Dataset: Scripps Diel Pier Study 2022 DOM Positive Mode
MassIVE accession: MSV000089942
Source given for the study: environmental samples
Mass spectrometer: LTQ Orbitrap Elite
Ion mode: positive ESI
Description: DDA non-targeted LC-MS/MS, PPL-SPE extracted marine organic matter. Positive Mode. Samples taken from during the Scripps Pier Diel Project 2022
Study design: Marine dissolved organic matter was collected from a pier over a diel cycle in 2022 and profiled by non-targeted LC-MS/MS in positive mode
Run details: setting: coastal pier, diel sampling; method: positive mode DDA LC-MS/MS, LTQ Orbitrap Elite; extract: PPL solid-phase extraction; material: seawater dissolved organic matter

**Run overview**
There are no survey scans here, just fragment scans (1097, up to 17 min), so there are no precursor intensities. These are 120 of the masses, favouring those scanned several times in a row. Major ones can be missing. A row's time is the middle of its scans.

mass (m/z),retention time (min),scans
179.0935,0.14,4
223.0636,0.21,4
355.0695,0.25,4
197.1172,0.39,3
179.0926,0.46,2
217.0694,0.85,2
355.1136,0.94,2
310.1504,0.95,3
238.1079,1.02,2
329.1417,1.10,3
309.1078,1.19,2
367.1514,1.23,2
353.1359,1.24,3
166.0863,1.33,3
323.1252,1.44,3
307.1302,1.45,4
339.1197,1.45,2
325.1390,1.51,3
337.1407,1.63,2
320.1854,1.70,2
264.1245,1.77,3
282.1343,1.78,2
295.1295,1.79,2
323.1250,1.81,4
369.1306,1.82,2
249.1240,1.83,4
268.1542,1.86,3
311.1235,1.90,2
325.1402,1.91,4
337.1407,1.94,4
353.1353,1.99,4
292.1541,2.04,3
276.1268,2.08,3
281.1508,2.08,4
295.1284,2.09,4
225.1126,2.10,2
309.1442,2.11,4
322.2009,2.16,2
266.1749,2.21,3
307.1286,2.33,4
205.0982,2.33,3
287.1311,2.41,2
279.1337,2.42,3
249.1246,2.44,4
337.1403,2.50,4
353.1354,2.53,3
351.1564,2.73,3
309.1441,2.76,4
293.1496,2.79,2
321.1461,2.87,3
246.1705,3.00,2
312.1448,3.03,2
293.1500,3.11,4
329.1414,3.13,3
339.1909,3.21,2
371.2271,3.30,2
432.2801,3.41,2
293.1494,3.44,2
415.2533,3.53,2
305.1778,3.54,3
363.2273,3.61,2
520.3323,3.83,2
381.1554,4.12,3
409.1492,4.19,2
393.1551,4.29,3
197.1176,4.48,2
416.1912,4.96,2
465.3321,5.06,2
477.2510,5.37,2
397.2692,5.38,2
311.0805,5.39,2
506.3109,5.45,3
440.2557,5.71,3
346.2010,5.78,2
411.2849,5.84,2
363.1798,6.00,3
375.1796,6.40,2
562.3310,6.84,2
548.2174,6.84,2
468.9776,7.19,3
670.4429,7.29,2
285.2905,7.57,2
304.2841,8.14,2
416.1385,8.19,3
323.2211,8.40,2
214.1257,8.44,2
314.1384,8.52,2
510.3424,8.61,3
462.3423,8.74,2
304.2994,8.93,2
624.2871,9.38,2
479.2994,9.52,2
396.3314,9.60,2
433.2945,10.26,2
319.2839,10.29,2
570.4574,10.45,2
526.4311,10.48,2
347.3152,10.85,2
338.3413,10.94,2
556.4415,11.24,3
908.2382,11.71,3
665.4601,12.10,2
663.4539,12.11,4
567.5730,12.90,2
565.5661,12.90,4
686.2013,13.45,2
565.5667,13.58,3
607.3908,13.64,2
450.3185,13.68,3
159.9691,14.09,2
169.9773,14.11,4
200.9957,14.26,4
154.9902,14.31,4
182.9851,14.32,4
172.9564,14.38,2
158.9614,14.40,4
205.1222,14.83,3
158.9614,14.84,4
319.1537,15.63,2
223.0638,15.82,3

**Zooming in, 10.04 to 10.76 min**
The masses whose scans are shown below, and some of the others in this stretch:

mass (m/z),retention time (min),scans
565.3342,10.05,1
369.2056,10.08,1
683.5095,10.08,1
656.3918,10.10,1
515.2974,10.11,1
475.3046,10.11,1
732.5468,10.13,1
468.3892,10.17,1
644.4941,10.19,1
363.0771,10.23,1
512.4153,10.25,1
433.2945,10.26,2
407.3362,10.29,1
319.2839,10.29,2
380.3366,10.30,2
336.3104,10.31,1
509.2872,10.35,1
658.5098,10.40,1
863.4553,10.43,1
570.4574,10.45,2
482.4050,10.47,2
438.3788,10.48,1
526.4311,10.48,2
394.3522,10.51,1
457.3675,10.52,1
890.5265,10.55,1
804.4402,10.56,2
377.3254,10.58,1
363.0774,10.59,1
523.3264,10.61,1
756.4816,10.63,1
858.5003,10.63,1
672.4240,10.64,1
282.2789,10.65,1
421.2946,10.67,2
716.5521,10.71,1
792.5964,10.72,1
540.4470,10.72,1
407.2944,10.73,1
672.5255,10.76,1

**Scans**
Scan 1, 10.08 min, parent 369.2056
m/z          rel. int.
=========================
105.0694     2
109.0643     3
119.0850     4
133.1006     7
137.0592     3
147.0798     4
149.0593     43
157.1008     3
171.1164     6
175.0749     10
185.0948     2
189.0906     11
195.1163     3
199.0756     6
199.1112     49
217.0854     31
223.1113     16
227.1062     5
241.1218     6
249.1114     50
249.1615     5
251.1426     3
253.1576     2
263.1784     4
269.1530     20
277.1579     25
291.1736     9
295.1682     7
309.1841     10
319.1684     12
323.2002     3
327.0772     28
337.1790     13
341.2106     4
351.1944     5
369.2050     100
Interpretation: Composition C23H29O4+; not identified further. Estimated probability 0.97.
Fragment ions:
- m/z 369.2050 precursor
- m/z 351.1944 C23H27O3+
- m/z 341.2106 C22H29O3+
- m/z 337.1790 C22H25O3+
- m/z 323.2002 C22H27O2+
- m/z 319.1684 C22H23O2+
- m/z 309.1841 C21H25O2+
- m/z 295.1682 C20H23O2+
- m/z 291.1736 C21H23O+
- m/z 277.1579 C20H21O+
- m/z 269.1530 C18H21O2+
- m/z 263.1784 C20H23+
- m/z 253.1576 C18H21O+
- m/z 251.1426 C18H19O+
- m/z 249.1114 C14H17O4+
- m/z 241.1218 C16H17O2+
- m/z 227.1062 C15H15O2+
- m/z 223.1113 C16H15O+
- m/z 217.0854 C13H13O3+
- m/z 199.1112 C14H15O+
- m/z 195.1163 C15H15+
- m/z 189.0906 C12H13O2+
- m/z 185.0948 C13H13O+
- m/z 175.0749 C11H11O2+
- m/z 171.1164 C13H15+
- m/z 157.1008 C12H13+
- m/z 149.0593 C9H9O2+
- m/z 147.0798 C10H11O+
- m/z 137.0592 C8H9O2+
- m/z 133.1006 C10H13+
- m/z 119.0850 C9H11+
- m/z 109.0643 C7H9O+
- m/z 105.0694 C8H9+

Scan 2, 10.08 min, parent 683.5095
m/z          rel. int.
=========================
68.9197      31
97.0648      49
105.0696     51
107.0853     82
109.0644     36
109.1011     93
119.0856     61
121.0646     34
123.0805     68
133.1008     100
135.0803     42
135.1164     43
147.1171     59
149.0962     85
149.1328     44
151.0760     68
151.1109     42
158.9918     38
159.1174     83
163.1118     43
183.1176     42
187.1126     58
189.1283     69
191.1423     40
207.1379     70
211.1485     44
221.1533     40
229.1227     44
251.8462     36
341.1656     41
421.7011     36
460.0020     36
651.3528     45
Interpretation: Ion formula probably C39H71O9+. Estimated probability 0.58.
Fragment ions:
- m/z 221.1533 C14H21O2+
- m/z 207.1379 C13H19O2+
- m/z 191.1423 C13H19O+
- m/z 163.1118 C11H15O+
- m/z 158.9918 C5H3O6+
- m/z 151.1109 C10H15O+
- m/z 149.1328 C11H17+
- m/z 149.0962 C10H13O+
- m/z 147.1171 C11H15+
- m/z 135.1164 C10H15+
- m/z 135.0803 C9H11O+
- m/z 133.1008 C10H13+
- m/z 123.0805 C8H11O+
- m/z 121.0646 C8H9O+
- m/z 119.0856 C9H11+
- m/z 109.1011 C8H13+
- m/z 109.0644 C7H9O+
- m/z 107.0853 C8H11+
- m/z 105.0696 C8H9+
- m/z 97.0648 C6H9O+

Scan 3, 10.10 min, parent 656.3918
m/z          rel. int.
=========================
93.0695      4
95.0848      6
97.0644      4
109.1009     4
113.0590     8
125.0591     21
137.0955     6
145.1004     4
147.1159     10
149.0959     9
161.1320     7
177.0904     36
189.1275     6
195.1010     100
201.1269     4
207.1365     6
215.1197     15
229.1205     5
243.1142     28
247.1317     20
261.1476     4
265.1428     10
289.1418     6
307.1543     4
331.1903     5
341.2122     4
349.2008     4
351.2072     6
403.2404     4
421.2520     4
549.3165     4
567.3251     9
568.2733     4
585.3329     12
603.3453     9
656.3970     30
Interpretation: Fragments with one fitting formula: 161.1320 C12H17+, 149.0959 C10H13O+, 147.1159 C11H15+, 137.0955 C9H13O+, 125.0591 C7H9O2+, 113.0590 C6H9O2+, 95.0848 C7H11+.

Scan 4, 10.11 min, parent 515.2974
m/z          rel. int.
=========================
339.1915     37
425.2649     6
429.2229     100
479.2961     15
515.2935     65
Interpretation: C28H44NaO7+; most likely C28H44O7 as [M+Na]+. No structure assigned. Estimated probability 0.86.
Fragment ions:
- m/z 515.2935 precursor
- m/z 429.2229 C23H34NaO6+
- m/z 425.2649 C25H38NaO4+
- m/z 339.1915 C20H28NaO3+

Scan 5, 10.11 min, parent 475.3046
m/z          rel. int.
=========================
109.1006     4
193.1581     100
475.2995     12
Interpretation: Ion formula probably C28H43O6+. Estimated probability 0.87.
Fragment ions:
- m/z 475.2995 precursor
- m/z 193.1581 C13H21O+

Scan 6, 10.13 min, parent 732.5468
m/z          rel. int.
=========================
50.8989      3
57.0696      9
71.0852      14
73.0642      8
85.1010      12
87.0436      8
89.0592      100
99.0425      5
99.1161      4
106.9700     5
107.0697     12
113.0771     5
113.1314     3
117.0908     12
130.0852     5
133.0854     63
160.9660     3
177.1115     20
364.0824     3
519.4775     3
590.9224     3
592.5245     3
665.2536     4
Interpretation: Tentatively CCCCCCCCCCCCOCCOCCOCCOCCOCCOCCOCCOCCOCCOCCOCCOCCO or a related isomer (C36H74O13, [M+NH4]+). Estimated probability 0.52. Class: Organooxygen compounds.
Ranked candidates for C36H74O13 [M+NH4]+:
- CCCCCCCCCCCCOCCOCCOCCOCCOCCOCCOCCOCCOCCOCCOCCOCCO, p=32%
- not listed, p=68%
Fragment ions:
- m/z 177.1115 C8H17O4+
- m/z 133.0854 C6H13O3+
- m/z 117.0908 C6H13O2+
- m/z 107.0697 C4H11O3+
- m/z 89.0592 C4H9O2+
- m/z 87.0436 C4H7O2+
- m/z 85.1010 C6H13+
- m/z 73.0642 C4H9O+
- m/z 71.0852 C5H11+
- m/z 57.0696 C4H9+

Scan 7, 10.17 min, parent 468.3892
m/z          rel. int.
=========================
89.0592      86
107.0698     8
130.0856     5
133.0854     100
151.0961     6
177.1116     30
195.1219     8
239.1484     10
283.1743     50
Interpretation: C24H54NO7+; most likely C24H50O7 as [M+NH4]+. No structure assigned. Estimated probability 0.84. Class: Organooxygen compounds.
Ranked candidates for C24H50O7 [M+NH4]+:
- Hexaethylene glycol monododecyl ether, CCCCCCCCCCCCOCCOCCOCCOCCOCCOCCO, p=21%
- CCCCCCCCCCC(C)OCCOCCOCCOCCOCCOCCO (in silico), p=5%
- not listed, p=74%
Fragment ions:
- m/z 283.1743 C12H27O7+
- m/z 239.1484 C10H23O6+
- m/z 195.1219 C8H19O5+
- m/z 151.0961 C6H15O4+
- m/z 107.0698 C4H11O3+

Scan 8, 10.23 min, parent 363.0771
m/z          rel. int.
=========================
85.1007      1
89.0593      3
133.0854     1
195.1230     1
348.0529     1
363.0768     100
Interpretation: Formula candidates: C10H19O14+, score 0.34. Fragments with one fitting formula: 133.0854 C6H13O3+, 89.0593 C4H9O2+, 85.1007 C6H13+.

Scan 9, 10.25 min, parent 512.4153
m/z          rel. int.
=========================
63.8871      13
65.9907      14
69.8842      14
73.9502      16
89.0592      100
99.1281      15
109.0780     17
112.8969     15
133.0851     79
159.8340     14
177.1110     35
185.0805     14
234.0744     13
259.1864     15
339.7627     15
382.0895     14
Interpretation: Ion formula probably C26H58NO8+. Estimated probability 0.63.
Ranked candidates for C26H54O8 [M+NH4]+:
- Dodecylheptaglycol, CCCCCCCCCCCCOCCOCCOCCOCCOCCOCCOCCO, p=26%
- not listed, p=74%
Fragment ions:
- m/z 185.0805 C9H13O4+
- m/z 177.1110 C8H17O4+
- m/z 133.0851 C6H13O3+
- m/z 89.0592 C4H9O2+

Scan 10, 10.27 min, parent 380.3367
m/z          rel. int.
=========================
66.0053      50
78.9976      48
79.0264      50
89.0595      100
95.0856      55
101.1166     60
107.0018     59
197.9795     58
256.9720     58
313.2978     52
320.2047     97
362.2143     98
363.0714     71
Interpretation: Ion formula probably C20H46NO5+. This scan alone may not settle the call.

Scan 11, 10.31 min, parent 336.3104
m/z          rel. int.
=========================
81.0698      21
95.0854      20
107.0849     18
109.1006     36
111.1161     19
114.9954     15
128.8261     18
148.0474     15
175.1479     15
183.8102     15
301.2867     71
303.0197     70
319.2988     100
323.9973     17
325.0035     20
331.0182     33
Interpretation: Ion formula probably C18H42NO4+. This scan alone may not settle the call.

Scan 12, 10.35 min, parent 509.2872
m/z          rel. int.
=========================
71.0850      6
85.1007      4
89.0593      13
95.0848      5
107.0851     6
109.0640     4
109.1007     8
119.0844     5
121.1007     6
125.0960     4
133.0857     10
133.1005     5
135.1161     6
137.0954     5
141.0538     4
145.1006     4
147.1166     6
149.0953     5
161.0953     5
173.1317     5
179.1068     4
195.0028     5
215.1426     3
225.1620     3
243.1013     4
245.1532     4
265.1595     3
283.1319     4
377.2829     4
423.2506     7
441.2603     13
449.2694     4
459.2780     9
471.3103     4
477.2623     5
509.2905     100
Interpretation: Formula candidates: C29H42NaO6+, score 0.13. Fragments with one fitting formula: 173.1317 C13H17+, 149.0953 C10H13O+, 147.1166 C11H15+, 145.1006 C11H13+, 141.0538 C7H9O3+, 137.0954 C9H13O+, 135.1161 C10H15+, 133.1005 C10H13+, 133.0857 C6H13O3+, 125.0960 C8H13O+, 121.1007 C9H13+, 109.1007 C8H13+, 109.0640 C7H9O+, 107.0851 C8H11+, 95.0848 C7H11+, 89.0593 C4H9O2+, 85.1007 C6H13+, 71.0850 C5H11+.

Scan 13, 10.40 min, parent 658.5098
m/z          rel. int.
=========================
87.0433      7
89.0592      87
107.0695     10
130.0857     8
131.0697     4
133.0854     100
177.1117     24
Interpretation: C33H72NO11+; most likely C33H68O11 as [M+NH4]+. No structure assigned. Estimated probability 0.76. Class: Organooxygen compounds.
Ranked candidates for C33H68O11 [M+NH4]+:
- C13-Alcohol-10-ethoxylate, CCCCCCCCCCCCCOCCOCCOCCOCCOCCOCCOCCOCCOCCOCCO, p=23%
- CCCCCCCCCCCC(C)OCCOCCOCCOCCOCCOCCOCCOCCOCCOCCO, p=20%
- CC(C)CCCCCCCCCCOCCOCCOCCOCCOCCOCCOCCOCCOCCOCCO, p=5%
- not listed, p=52%
Fragment ions:
- m/z 177.1117 C8H17O4+
- m/z 133.0854 C6H13O3+
- m/z 131.0697 C6H11O3+
- m/z 107.0695 C4H11O3+
- m/z 89.0592 C4H9O2+
- m/z 87.0433 C4H7O2+

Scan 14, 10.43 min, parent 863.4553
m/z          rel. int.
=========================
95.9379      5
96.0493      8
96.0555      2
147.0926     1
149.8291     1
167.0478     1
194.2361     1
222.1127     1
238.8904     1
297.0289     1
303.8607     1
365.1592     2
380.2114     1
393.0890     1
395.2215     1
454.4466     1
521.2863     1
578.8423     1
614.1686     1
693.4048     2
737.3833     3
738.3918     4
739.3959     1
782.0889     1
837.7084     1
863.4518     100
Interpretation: Composition C47H68NaO13+; not identified further. Another ion of the same compound would help confirm this.

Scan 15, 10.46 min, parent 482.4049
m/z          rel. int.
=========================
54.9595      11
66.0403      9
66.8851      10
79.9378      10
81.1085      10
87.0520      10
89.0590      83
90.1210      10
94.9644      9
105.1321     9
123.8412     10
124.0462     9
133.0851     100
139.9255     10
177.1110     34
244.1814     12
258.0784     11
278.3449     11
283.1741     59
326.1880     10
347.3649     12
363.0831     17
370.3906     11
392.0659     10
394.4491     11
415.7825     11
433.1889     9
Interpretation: C25H56NO7+; most likely C25H52O7 as [M+NH4]+. No structure assigned. Estimated probability 0.84. Class: Organooxygen compounds. This scan alone may not settle the call.
Ranked candidates for C25H52O7 [M+NH4]+:
- CCCCCCCCCCCCCOCCOCCOCCOCCOCCOCCO, p=22%
- CCCCCCCCCCCC(C)OCCOCCOCCOCCOCCOCCO (in silico), p=6%
- not listed, p=72%
Fragment ions:
- m/z 283.1741 C12H27O7+
- m/z 244.1814 C17H24O+•

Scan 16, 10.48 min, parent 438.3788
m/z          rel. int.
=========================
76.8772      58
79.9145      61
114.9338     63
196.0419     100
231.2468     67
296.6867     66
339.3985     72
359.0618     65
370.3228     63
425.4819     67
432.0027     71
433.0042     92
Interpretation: Composition C23H52NO6+; not identified further. This scan alone may not settle the call.

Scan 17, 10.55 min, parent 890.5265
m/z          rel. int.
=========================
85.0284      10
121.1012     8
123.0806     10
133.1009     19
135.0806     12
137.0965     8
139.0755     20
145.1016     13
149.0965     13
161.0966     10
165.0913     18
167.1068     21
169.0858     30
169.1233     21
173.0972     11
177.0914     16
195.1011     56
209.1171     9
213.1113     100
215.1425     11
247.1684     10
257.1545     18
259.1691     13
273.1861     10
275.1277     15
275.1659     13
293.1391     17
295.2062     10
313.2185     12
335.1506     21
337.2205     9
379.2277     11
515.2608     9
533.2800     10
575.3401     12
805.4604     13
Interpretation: Ion formula probably C48H76NO14+. This scan alone may not settle the call. Estimated probability 0.89.
Fragment ions:
- m/z 575.3401 C29H51O11+
- m/z 533.2800 C22H45O14+
- m/z 515.2608 C29H39O8+
- m/z 379.2277 C28H29N+•
- m/z 337.2205 C16H33O7+
- m/z 335.1506 C21H21NO3+•
- m/z 293.1391 C19H19NO2+•
- m/z 275.1659 C20H21N+•
- m/z 275.1277 C16H19O4+
- m/z 259.1691 C17H23O2+
- m/z 247.1684 C16H23O2+
- m/z 215.1425 C15H19O+
- m/z 213.1113 C11H17O4+
- m/z 209.1171 C12H17O3+
- m/z 195.1011 C11H15O3+
- m/z 169.0858 C9H13O3+
- m/z 167.1068 C10H15O2+
- m/z 165.0913 C10H13O2+
- m/z 145.1016 C11H13+
- m/z 139.0755 C8H11O2+
- m/z 137.0965 C9H13O+
- m/z 135.0806 C9H11O+
- m/z 133.1009 C10H13+
- m/z 123.0806 C8H11O+
- m/z 121.1012 C9H13+
- m/z 85.0284 C4H5O2+

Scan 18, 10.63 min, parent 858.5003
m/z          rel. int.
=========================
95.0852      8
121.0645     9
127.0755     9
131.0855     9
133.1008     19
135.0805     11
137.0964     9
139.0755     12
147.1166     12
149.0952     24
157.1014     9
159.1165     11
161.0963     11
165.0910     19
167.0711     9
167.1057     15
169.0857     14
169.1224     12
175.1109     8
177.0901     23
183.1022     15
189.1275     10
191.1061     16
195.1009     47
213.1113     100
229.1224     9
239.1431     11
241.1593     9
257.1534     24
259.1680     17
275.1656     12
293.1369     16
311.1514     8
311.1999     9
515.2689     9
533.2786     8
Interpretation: Composition C47H72NO13+; not identified further. Estimated probability 0.97.
Fragment ions:
- m/z 515.2689 C22H43O13+
- m/z 311.1999 C21H27O2+
- m/z 293.1369 C16H21O5+
- m/z 275.1656 C20H21N+•
- m/z 259.1680 C17H23O2+
- m/z 257.1534 C17H21O2+
- m/z 229.1224 C15H17O2+
- m/z 213.1113 C11H17O4+
- m/z 195.1009 C11H15O3+
- m/z 191.1061 C12H15O2+
- m/z 189.1275 C13H17O+
- m/z 177.0901 C11H13O2+
- m/z 175.1109 C12H15O+
- m/z 169.1224 C10H17O2+
- m/z 169.0857 C9H13O3+
- m/z 167.1057 C10H15O2+
- m/z 165.0910 C10H13O2+
- m/z 161.0963 C11H13O+
- m/z 159.1165 C12H15+
- m/z 157.1014 C12H13+
- m/z 149.0952 C10H13O+
- m/z 147.1166 C11H15+
- m/z 139.0755 C8H11O2+
- m/z 137.0964 C9H13O+
- m/z 135.0805 C9H11O+
- m/z 133.1008 C10H13+
- m/z 131.0855 C10H11+
- m/z 127.0755 C7H11O2+
- m/z 121.0645 C8H9O+
- m/z 95.0852 C7H11+

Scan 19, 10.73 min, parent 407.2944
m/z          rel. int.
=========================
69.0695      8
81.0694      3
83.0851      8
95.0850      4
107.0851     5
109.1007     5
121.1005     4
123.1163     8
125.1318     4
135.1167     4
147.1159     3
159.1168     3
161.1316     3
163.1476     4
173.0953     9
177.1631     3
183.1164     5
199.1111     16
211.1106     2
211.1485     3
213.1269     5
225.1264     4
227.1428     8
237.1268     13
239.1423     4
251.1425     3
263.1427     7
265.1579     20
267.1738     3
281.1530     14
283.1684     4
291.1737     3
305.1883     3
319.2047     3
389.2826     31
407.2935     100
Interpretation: Composition C28H39O2+; not identified further. Estimated probability 0.97.
Fragment ions:
- m/z 407.2935 precursor
- m/z 389.2826 C28H37O+
- m/z 319.2047 C23H27O+
- m/z 305.1883 C22H25O+
- m/z 291.1737 C21H23O+
- m/z 283.1684 C19H23O2+
- m/z 281.1530 C19H21O2+
- m/z 267.1738 C19H23O+
- m/z 265.1579 C19H21O+
- m/z 263.1427 C19H19O+
- m/z 251.1425 C18H19O+
- m/z 239.1423 C17H19O+
- m/z 237.1268 C17H17O+
- m/z 227.1428 C16H19O+
- m/z 225.1264 C16H17O+
- m/z 213.1269 C15H17O+
- m/z 211.1106 C15H15O+
- m/z 199.1111 C14H15O+
- m/z 183.1164 C14H15+
- m/z 177.1631 C13H21+
- m/z 173.0953 C12H13O+
- m/z 163.1476 C12H19+
- m/z 161.1316 C12H17+
- m/z 159.1168 C12H15+
- m/z 147.1159 C11H15+
- m/z 135.1167 C10H15+
- m/z 125.1318 C9H17+
- m/z 123.1163 C9H15+
- m/z 121.1005 C9H13+
- m/z 109.1007 C8H13+
- m/z 107.0851 C8H11+
- m/z 95.0850 C7H11+
- m/z 83.0851 C6H11+
- m/z 81.0694 C6H9+
- m/z 69.0695 C5H9+

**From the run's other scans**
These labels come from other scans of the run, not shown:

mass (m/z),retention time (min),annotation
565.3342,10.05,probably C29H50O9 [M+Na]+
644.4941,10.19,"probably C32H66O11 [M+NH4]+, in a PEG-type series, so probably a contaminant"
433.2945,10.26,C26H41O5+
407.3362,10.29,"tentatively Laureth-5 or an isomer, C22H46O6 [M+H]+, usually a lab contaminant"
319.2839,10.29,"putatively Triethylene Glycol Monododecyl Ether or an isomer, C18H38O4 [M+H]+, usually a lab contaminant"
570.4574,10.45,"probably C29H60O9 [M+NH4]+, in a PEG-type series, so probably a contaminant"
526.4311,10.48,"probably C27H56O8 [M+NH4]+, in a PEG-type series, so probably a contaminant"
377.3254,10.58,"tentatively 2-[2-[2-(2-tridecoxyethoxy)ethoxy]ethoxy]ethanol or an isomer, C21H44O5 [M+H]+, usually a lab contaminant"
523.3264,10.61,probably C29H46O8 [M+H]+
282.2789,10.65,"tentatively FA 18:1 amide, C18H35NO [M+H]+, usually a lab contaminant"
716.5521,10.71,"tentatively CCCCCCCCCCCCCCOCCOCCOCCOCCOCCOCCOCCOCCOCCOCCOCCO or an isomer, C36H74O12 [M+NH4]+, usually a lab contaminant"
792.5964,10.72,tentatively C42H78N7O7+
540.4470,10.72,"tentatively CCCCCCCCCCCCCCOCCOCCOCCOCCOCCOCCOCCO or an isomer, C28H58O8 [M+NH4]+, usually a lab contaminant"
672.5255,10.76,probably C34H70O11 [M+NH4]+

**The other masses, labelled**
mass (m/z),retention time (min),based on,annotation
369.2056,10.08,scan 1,C23H29O4+
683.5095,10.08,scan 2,tentatively C39H71O9+
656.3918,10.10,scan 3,no label
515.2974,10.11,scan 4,probably C28H44O7 [M+Na]+
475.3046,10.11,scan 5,tentatively C28H43O6+
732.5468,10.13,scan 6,"tentatively CCCCCCCCCCCCOCCOCCOCCOCCOCCOCCOCCOCCOCCOCCOCCOCCO or an isomer, C36H74O13 [M+NH4]+, usually a lab contaminant"
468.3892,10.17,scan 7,"probably C24H50O7 [M+NH4]+, in a PEG-type series, so probably a contaminant"
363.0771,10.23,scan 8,no label
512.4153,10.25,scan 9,"tentatively C26H58NO8+, in a PEG-type series, so probably a contaminant"
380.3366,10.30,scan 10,tentatively C20H46NO5+
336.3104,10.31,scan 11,tentatively C18H42NO4+
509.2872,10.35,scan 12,no label
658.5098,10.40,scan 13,probably C33H68O11 [M+NH4]+
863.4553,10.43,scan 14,probably C47H68NaO13+
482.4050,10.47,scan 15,"probably C25H52O7 [M+NH4]+, in a PEG-type series, so probably a contaminant"
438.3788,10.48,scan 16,"probably C23H52NO6+, in a PEG-type series, so probably a contaminant"
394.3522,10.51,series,"probably an ethoxylated polymer, one of a series 44.026 Da apart in neutral mass"
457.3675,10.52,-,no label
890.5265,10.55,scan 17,tentatively C48H76NO14+
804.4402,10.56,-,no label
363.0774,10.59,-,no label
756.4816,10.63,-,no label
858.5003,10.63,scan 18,C47H72NO13+
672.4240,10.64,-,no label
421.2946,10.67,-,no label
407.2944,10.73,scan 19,C28H39O2+